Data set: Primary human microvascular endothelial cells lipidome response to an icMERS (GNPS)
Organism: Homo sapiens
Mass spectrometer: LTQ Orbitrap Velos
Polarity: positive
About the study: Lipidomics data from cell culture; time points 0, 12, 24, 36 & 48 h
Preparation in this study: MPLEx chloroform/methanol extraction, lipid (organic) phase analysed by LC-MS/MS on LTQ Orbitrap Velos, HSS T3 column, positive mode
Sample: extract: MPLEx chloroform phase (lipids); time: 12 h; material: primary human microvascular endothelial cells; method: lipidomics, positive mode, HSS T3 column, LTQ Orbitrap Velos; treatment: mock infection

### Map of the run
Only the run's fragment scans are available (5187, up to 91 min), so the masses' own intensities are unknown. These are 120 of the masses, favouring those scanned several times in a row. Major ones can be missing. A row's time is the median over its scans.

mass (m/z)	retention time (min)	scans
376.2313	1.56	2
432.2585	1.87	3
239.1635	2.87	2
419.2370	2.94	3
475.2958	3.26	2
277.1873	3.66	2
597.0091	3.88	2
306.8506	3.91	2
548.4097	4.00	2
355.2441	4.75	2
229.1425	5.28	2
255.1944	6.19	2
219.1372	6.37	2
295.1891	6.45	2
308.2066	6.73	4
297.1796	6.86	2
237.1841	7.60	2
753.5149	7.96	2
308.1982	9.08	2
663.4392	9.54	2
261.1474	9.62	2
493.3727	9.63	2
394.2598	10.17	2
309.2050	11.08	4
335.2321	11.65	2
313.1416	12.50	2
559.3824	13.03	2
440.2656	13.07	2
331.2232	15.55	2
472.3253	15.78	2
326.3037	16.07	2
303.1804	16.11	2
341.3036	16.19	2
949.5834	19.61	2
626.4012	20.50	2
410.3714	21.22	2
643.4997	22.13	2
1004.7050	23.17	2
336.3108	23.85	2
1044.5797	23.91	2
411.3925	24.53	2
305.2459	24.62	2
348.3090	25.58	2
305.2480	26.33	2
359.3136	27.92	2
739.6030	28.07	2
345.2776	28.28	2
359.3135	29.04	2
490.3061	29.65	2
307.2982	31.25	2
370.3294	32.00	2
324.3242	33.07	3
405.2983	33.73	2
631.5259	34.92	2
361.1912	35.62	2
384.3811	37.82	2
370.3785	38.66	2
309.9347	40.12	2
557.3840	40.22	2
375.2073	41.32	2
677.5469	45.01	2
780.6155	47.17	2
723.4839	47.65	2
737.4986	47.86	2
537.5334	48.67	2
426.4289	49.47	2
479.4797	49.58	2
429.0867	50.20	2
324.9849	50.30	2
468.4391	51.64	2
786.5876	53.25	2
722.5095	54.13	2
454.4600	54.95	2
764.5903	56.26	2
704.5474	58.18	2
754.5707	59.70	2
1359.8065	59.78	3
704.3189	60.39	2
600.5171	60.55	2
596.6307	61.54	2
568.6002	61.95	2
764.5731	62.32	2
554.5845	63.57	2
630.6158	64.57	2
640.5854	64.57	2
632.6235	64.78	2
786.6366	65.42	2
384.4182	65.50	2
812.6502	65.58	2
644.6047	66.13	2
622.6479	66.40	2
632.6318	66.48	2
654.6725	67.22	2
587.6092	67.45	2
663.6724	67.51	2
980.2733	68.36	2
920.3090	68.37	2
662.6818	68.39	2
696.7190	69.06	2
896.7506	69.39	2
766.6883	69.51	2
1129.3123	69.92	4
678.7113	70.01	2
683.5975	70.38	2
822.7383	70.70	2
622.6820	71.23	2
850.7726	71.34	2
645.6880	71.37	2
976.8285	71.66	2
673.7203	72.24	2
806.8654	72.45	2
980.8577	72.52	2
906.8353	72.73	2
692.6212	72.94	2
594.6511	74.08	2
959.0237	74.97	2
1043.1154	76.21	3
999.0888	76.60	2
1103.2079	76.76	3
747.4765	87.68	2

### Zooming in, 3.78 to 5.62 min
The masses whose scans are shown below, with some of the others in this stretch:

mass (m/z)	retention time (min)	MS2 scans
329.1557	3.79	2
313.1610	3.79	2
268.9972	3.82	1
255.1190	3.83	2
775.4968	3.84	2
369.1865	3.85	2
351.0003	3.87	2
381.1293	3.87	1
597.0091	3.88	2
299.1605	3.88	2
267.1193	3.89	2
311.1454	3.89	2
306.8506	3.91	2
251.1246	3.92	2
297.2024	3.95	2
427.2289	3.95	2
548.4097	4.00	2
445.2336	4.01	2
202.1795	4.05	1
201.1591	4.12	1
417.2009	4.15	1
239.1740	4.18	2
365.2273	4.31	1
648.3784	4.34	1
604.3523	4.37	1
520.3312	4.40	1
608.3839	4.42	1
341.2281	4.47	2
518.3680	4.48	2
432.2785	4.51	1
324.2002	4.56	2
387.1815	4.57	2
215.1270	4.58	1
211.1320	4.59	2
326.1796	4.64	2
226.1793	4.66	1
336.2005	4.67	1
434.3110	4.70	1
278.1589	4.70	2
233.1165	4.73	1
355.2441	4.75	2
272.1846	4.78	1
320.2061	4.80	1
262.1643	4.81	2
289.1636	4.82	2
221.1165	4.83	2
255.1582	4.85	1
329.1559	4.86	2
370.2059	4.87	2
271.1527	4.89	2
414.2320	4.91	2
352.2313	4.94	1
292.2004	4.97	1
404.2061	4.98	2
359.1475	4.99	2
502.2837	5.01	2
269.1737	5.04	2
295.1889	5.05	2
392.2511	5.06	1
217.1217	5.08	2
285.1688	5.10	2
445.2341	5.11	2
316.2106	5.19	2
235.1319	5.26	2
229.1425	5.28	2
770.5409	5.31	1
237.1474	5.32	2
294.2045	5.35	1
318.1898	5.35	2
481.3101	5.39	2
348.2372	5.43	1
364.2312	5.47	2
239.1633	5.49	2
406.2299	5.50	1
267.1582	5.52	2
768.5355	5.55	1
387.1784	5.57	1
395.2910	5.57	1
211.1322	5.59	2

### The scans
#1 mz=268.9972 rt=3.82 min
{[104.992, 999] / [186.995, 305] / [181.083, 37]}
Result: Likely salt cluster ion: C6H9O6Na4+. A better scan would help confirm this.

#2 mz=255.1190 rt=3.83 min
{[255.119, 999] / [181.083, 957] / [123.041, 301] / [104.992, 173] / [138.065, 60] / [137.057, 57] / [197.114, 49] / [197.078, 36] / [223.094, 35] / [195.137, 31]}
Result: Ion formula probably C11H20NaO5+.
Peak formulas, by exact mass:
- 123.041 = C5H8NaO2+
- 137.057 = C6H10NaO2+
- 181.083 = C8H14NaO3+ loss of C3H6O2
- 197.114 = C9H18NaO3+ loss of C2H2O2
- 255.119 = C11H20NaO5+ precursor

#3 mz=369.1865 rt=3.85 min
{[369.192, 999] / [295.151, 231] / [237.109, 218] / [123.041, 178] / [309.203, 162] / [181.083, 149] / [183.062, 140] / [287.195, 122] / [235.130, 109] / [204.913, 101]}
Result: Candidate ion formulas, none certain: C17H30NaO7+, score 0.19. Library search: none.

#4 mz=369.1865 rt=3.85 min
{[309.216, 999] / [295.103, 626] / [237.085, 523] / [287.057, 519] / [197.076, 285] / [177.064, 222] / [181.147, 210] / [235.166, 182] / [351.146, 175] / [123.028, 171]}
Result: Ion formula probably C17H30NaO7+. A better scan would help confirm this. Some main peaks are unassigned, so the spectrum may be mixed.

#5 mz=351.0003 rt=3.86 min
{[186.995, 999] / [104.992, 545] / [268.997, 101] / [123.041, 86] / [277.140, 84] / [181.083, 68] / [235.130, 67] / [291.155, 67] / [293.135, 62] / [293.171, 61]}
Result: Likely salt cluster ion: C8H12O8Na5+.

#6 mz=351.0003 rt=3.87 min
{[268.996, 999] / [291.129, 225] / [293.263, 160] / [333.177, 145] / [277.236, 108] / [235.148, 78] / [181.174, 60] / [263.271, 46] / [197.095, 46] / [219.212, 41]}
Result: Likely salt cluster ion: C8H12O8Na5+. A better scan would help confirm this.

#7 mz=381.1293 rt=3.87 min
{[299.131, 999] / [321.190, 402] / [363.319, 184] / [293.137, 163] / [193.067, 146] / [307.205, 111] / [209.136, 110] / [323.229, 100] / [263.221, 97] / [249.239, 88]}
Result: Ion formula probably C20H22NaO6+.

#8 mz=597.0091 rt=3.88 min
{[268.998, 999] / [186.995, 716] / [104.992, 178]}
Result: Likely salt cluster ion: C14H21O14Na8+.

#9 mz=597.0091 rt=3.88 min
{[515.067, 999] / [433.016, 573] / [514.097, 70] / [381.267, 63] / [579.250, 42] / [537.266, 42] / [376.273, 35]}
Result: Likely salt cluster ion: C14H21O14Na8+. A better scan would help confirm this.

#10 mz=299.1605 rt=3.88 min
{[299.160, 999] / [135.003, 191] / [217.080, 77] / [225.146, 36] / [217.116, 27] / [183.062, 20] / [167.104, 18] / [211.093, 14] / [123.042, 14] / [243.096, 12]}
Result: Ion formula C17H24NaO3+; adduct and structure open. Another ion of the same compound would help confirm this.

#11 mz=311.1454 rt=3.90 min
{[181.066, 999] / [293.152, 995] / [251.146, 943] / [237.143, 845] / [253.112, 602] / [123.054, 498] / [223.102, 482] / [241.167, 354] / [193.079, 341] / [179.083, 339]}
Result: Ion formula probably C14H24NaO6+. A better scan would help confirm this. Some main peaks are unassigned, so the spectrum may be mixed.

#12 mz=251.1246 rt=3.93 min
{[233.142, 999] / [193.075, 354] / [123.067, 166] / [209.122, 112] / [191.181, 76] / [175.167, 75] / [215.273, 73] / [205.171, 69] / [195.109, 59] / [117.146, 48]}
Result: Ion formula probably C12H20NaO4+. A better scan would help confirm this. Some main peaks are unassigned, so the spectrum may be mixed.

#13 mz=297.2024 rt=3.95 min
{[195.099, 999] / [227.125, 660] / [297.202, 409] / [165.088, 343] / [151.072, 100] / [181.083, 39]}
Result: Candidate ion formulas, none certain: C15H30NaO4+, score 0.20. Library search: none.

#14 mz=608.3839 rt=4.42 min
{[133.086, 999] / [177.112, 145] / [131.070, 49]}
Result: [M+NH4]+ of C26H54O14: HO-PEG13-OH, OCCOCCOCCOCCOCCOCCOCCOCCOCCOCCOCCOCCOCCO, or an isomer much like it. Class: Organooxygen compounds.
Possible structures for C26H54O14 [M+NH4]+ (probability):
- HO-PEG13-OH, OCCOCCOCCOCCOCCOCCOCCOCCOCCOCCOCCOCCOCCO 46%
- other 54%
Peak formulas, by exact mass:
- 131.070 = C6H11O3+
- 133.086 = C6H13O3+
- 177.112 = C8H17O4+

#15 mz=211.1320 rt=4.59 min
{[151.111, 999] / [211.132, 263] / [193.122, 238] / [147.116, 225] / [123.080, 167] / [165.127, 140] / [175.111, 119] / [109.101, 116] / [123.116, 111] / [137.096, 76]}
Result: Ion C12H19O3+, likely [M+H]+ of C12H18O3; structure open.
Peak formulas, by exact mass:
- 109.101 = C8H13+
- 123.080 = C8H11O+ loss of C4H8O2
- 123.116 = C9H15+ loss of C3H4O3
- 137.096 = C9H13O+ loss of C3H6O2
- 147.116 = C11H15+ loss of CH2O2 + H2O
- 151.111 = C10H15O+ loss of C2H4O2
- 165.127 = C11H17O+ loss of CH2O2
- 175.111 = C12H15O+ loss of 2 H2O
- 193.122 = C12H17O2+ loss of H2O
- 211.132 = C12H19O3+ precursor

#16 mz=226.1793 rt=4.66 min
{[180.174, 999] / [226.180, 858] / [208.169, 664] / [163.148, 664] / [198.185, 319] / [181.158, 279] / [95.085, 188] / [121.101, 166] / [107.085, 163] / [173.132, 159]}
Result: Ion formula C13H24NO2+; adduct and structure open.
Peak formulas, by exact mass:
- 95.085 = C7H11+
- 107.085 = C8H11+
- 121.101 = C9H13+
- 163.148 = C12H19+ loss of CH5NO2
- 173.132 = C13H17+ loss of 2 H2O + NH3
- 180.174 = C12H22N+ loss of CH2O2
- 181.158 = C12H21O+ loss of CH3NO
- 198.185 = C12H24NO+ loss of CO
- 208.169 = C13H22NO+ loss of H2O
- 226.180 = C13H24NO2+ precursor

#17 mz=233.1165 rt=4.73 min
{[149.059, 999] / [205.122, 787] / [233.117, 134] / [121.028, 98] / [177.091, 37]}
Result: Ion formula C14H17O3+; adduct and structure open. Class: Organooxygen compounds.
Peak formulas, by exact mass:
- 121.028 = C7H5O2+
- 149.059 = C9H9O2+ loss of C5H8O
- 205.122 = C13H17O2+ loss of CO
- 233.117 = C14H17O3+ precursor

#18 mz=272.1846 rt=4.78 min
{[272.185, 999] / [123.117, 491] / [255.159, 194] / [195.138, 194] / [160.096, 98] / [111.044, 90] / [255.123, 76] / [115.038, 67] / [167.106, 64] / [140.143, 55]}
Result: Ion formula C14H26NO4+; adduct and structure open.
Peak formulas, by exact mass:
- 111.044 = C6H7O2+
- 115.038 = C5H7O3+
- 123.117 = C9H15+
- 160.096 = C7H14NO3+
- 167.106 = C10H15O2+
- 195.138 = C12H19O2+ loss of C2H7NO2
- 255.159 = C14H23O4+ loss of NH3
- 272.185 = C14H26NO4+ precursor

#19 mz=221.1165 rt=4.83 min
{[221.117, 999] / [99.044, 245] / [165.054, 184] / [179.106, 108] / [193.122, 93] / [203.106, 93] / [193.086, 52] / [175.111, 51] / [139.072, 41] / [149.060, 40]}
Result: Ion formula C13H17O3+; adduct and structure open.
Peak formulas, by exact mass:
- 99.044 = C5H7O2+
- 149.060 = C9H9O2+ loss of C4H8O
- 165.054 = C9H9O3+ loss of C4H8
- 175.111 = C12H15O+ loss of CH2O2
- 179.106 = C11H15O2+ loss of C2H2O
- 193.086 = C11H13O3+ loss of C2H4
- 193.122 = C12H17O2+ loss of CO
- 203.106 = C13H15O2+ loss of H2O
- 221.117 = C13H17O3+ precursor

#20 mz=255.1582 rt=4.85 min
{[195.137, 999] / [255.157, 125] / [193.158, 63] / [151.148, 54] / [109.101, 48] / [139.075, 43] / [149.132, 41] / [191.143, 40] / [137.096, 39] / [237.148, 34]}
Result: Ion formula C14H23O4+; adduct and structure open.
Peak formulas, by exact mass:
- 109.101 = C8H13+
- 139.075 = C8H11O2+
- 149.132 = C11H17+
- 151.148 = C11H19+
- 191.143 = C13H19O+ loss of CH2O2 + H2O
- 193.158 = C13H21O+ loss of CH2O3
- 195.137 = C12H19O2+ loss of C2H4O2
- 255.157 = C14H23O4+ precursor

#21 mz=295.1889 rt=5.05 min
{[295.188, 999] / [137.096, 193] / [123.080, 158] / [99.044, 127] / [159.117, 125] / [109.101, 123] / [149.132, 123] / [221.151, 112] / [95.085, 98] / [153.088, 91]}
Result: Ion formula C17H27O4+; adduct and structure open.
Peak formulas, by exact mass:
- 95.085 = C7H11+
- 99.044 = C5H7O2+
- 109.101 = C8H13+
- 123.080 = C8H11O+
- 137.096 = C9H13O+
- 149.132 = C11H17+
- 159.117 = C12H15+
- 295.188 = C17H27O4+ precursor

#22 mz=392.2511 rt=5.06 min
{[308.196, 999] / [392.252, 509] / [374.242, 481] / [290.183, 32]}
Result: Ion formula probably C21H34N3O4+. A better scan would help confirm this.
Peak formulas, by exact mass:
- 308.196 = C16H26N3O3+ loss of C5H8O
- 374.242 = C21H32N3O3+ loss of H2O
- 392.252 = C21H34N3O4+ precursor

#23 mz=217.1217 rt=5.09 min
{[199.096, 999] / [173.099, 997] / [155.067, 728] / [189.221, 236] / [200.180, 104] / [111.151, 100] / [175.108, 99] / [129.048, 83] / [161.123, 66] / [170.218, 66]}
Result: Ion formula C14H17O2+; adduct and structure open. A better scan would help confirm this. Some main peaks are unassigned, so the spectrum may be mixed.

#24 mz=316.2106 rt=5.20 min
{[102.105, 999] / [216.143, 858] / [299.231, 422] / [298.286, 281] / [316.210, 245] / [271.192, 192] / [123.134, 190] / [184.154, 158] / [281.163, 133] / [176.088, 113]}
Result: Ion formula C16H30NO5+; adduct and structure open. A better scan would help confirm this. Some main peaks are unassigned, so the spectrum may be mixed.

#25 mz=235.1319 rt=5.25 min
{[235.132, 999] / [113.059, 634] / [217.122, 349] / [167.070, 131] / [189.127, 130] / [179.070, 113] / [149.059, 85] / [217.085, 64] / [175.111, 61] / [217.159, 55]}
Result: Ion formula C14H19O3+; adduct and structure open.
Peak formulas, by exact mass:
- 113.059 = C6H9O2+
- 149.059 = C9H9O2+ loss of C5H10O
- 167.070 = C9H11O3+ loss of C5H8
- 175.111 = C12H15O+ loss of C2H4O2
- 179.070 = C10H11O3+ loss of C4H8
- 189.127 = C13H17O+ loss of CH2O2
- 217.122 = C14H17O2+ loss of H2O
- 235.132 = C14H19O3+ precursor

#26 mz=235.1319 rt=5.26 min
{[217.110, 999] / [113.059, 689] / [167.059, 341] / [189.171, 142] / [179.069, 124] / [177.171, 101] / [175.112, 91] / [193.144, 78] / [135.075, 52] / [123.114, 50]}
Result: Ion formula probably C14H19O3+. Some main peaks are unassigned, so the spectrum may be mixed.

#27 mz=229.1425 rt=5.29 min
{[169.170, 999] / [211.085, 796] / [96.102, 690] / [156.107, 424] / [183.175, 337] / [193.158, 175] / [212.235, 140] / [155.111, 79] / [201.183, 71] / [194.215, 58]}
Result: Ion formula probably C12H21O4+. Another ion of the same compound would help confirm this. Some main peaks are unassigned, so the spectrum may be mixed.

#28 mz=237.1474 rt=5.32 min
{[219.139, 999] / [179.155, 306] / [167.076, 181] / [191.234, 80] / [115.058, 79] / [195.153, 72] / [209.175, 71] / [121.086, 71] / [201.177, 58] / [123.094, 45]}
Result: Ion formula probably C14H21O3+.

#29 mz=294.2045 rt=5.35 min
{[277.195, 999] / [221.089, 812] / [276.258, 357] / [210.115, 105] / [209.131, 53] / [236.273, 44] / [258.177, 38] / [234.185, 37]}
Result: Ion formula probably C17H28NO3+. Some main peaks are unassigned, so the spectrum may be mixed.

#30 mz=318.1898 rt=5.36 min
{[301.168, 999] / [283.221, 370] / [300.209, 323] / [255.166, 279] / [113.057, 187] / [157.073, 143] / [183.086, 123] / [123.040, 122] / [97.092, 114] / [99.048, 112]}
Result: Ion formula C15H28NO6+; adduct and structure open. A better scan would help confirm this. Some main peaks are unassigned, so the spectrum may be mixed.

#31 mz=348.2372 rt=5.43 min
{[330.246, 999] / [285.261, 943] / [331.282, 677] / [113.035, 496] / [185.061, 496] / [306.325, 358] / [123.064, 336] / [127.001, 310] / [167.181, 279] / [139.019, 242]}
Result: Ion formula probably C17H34NO6+. A better scan would help confirm this. Some main peaks are unassigned, so the spectrum may be mixed.

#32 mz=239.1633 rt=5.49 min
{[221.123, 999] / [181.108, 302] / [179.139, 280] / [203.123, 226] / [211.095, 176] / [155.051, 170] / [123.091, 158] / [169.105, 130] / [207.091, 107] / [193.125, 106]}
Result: Ion formula C14H23O3+; adduct and structure open. A better scan would help confirm this. Some main peaks are unassigned, so the spectrum may be mixed.

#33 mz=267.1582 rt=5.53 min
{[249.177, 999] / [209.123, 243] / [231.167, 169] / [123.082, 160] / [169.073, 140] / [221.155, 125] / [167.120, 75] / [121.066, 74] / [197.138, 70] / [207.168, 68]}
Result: Ion formula C15H23O4+; adduct and structure open. A better scan would help confirm this. Some main peaks are unassigned, so the spectrum may be mixed.

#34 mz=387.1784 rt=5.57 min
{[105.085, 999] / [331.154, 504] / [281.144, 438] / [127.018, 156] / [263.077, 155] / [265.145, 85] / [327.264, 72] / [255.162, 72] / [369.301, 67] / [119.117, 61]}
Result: Ion formula probably C22H27O6+. A better scan would help confirm this. Some main peaks are unassigned, so the spectrum may be mixed.

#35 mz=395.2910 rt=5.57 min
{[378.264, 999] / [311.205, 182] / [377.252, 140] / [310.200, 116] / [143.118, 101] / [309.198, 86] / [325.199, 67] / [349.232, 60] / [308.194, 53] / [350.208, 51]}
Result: Losses from the precursor: NH3 to 378.264. By mass alone: 143.118 C7H15N2O+. No formula scored well. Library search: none.

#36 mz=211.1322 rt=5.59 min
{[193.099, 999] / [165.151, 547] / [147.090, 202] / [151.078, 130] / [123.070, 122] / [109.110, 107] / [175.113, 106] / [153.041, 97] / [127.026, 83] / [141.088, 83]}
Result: Ion formula C12H19O3+; adduct and structure open. A better scan would help confirm this. Some main peaks are unassigned, so the spectrum may be mixed.

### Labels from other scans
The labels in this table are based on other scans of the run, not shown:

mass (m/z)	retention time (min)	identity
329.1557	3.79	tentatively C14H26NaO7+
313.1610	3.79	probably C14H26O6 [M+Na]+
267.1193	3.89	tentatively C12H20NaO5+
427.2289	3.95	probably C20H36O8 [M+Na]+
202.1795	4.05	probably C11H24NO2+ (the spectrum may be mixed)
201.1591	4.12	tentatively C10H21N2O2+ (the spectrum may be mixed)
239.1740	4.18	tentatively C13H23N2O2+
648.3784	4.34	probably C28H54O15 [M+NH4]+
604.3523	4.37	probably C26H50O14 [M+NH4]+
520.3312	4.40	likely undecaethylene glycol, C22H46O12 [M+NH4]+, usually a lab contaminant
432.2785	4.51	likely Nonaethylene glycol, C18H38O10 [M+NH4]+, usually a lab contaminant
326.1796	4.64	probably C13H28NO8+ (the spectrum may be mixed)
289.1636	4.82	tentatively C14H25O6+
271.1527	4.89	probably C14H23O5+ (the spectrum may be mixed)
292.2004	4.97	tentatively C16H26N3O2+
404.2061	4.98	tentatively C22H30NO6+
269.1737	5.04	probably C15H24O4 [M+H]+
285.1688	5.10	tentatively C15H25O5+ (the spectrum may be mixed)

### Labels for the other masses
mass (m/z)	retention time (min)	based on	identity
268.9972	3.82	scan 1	probably a salt cluster ion
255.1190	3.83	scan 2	tentatively C11H20NaO5+
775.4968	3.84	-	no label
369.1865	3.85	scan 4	tentatively C17H30NaO7+ (the spectrum may be mixed)
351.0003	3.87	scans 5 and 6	probably a salt cluster ion
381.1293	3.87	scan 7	tentatively C20H22NaO6+
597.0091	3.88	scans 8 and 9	probably a salt cluster ion
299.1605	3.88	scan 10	probably C17H24NaO3+
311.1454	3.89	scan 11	tentatively C14H24NaO6+ (the spectrum may be mixed)
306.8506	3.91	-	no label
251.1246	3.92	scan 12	tentatively C12H20NaO4+ (the spectrum may be mixed)
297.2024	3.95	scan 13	no label
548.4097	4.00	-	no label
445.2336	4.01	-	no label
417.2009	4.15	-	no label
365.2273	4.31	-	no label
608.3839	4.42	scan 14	HO-PEG13-OH or an isomer, C26H54O14 [M+NH4]+, usually a lab contaminant
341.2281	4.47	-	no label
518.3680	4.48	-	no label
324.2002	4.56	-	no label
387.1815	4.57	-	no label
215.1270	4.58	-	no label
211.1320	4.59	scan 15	probably C12H18O3 [M+H]+
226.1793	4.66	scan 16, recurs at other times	C13H24NO2+ (perhaps background, or a peak's tail)
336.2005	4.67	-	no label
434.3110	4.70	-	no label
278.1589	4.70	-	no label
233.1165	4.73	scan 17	C14H17O3+
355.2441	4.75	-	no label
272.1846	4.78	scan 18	C14H26NO4+
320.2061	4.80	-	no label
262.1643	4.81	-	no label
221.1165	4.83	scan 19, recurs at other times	C13H17O3+ (perhaps background, or a peak's tail)
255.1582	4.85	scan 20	C14H23O4+
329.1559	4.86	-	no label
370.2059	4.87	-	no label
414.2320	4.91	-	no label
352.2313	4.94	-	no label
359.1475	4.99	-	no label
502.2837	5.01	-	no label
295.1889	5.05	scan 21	C17H27O4+
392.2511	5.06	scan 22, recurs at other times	tentatively C21H34N3O4+ (perhaps background, or a peak's tail)
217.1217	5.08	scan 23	probably C14H17O2+ (the spectrum may be mixed)
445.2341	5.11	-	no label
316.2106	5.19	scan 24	probably C16H30NO5+ (the spectrum may be mixed)
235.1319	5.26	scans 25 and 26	C14H19O3+
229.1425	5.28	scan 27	tentatively C12H21O4+ (the spectrum may be mixed)
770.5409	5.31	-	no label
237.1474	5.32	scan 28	tentatively C14H21O3+
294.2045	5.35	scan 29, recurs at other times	tentatively C17H28NO3+ (the spectrum may be mixed) (perhaps background, or a peak's tail)
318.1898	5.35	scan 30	probably C15H28NO6+ (the spectrum may be mixed)
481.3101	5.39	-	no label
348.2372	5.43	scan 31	tentatively C17H34NO6+ (the spectrum may be mixed)
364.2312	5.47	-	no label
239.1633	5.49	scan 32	probably C14H23O3+ (the spectrum may be mixed)
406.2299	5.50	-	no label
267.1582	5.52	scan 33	probably C15H23O4+ (the spectrum may be mixed)
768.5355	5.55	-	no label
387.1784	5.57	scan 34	tentatively C22H27O6+ (the spectrum may be mixed)
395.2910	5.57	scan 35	no label
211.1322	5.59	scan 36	probably C12H19O3+ (the spectrum may be mixed)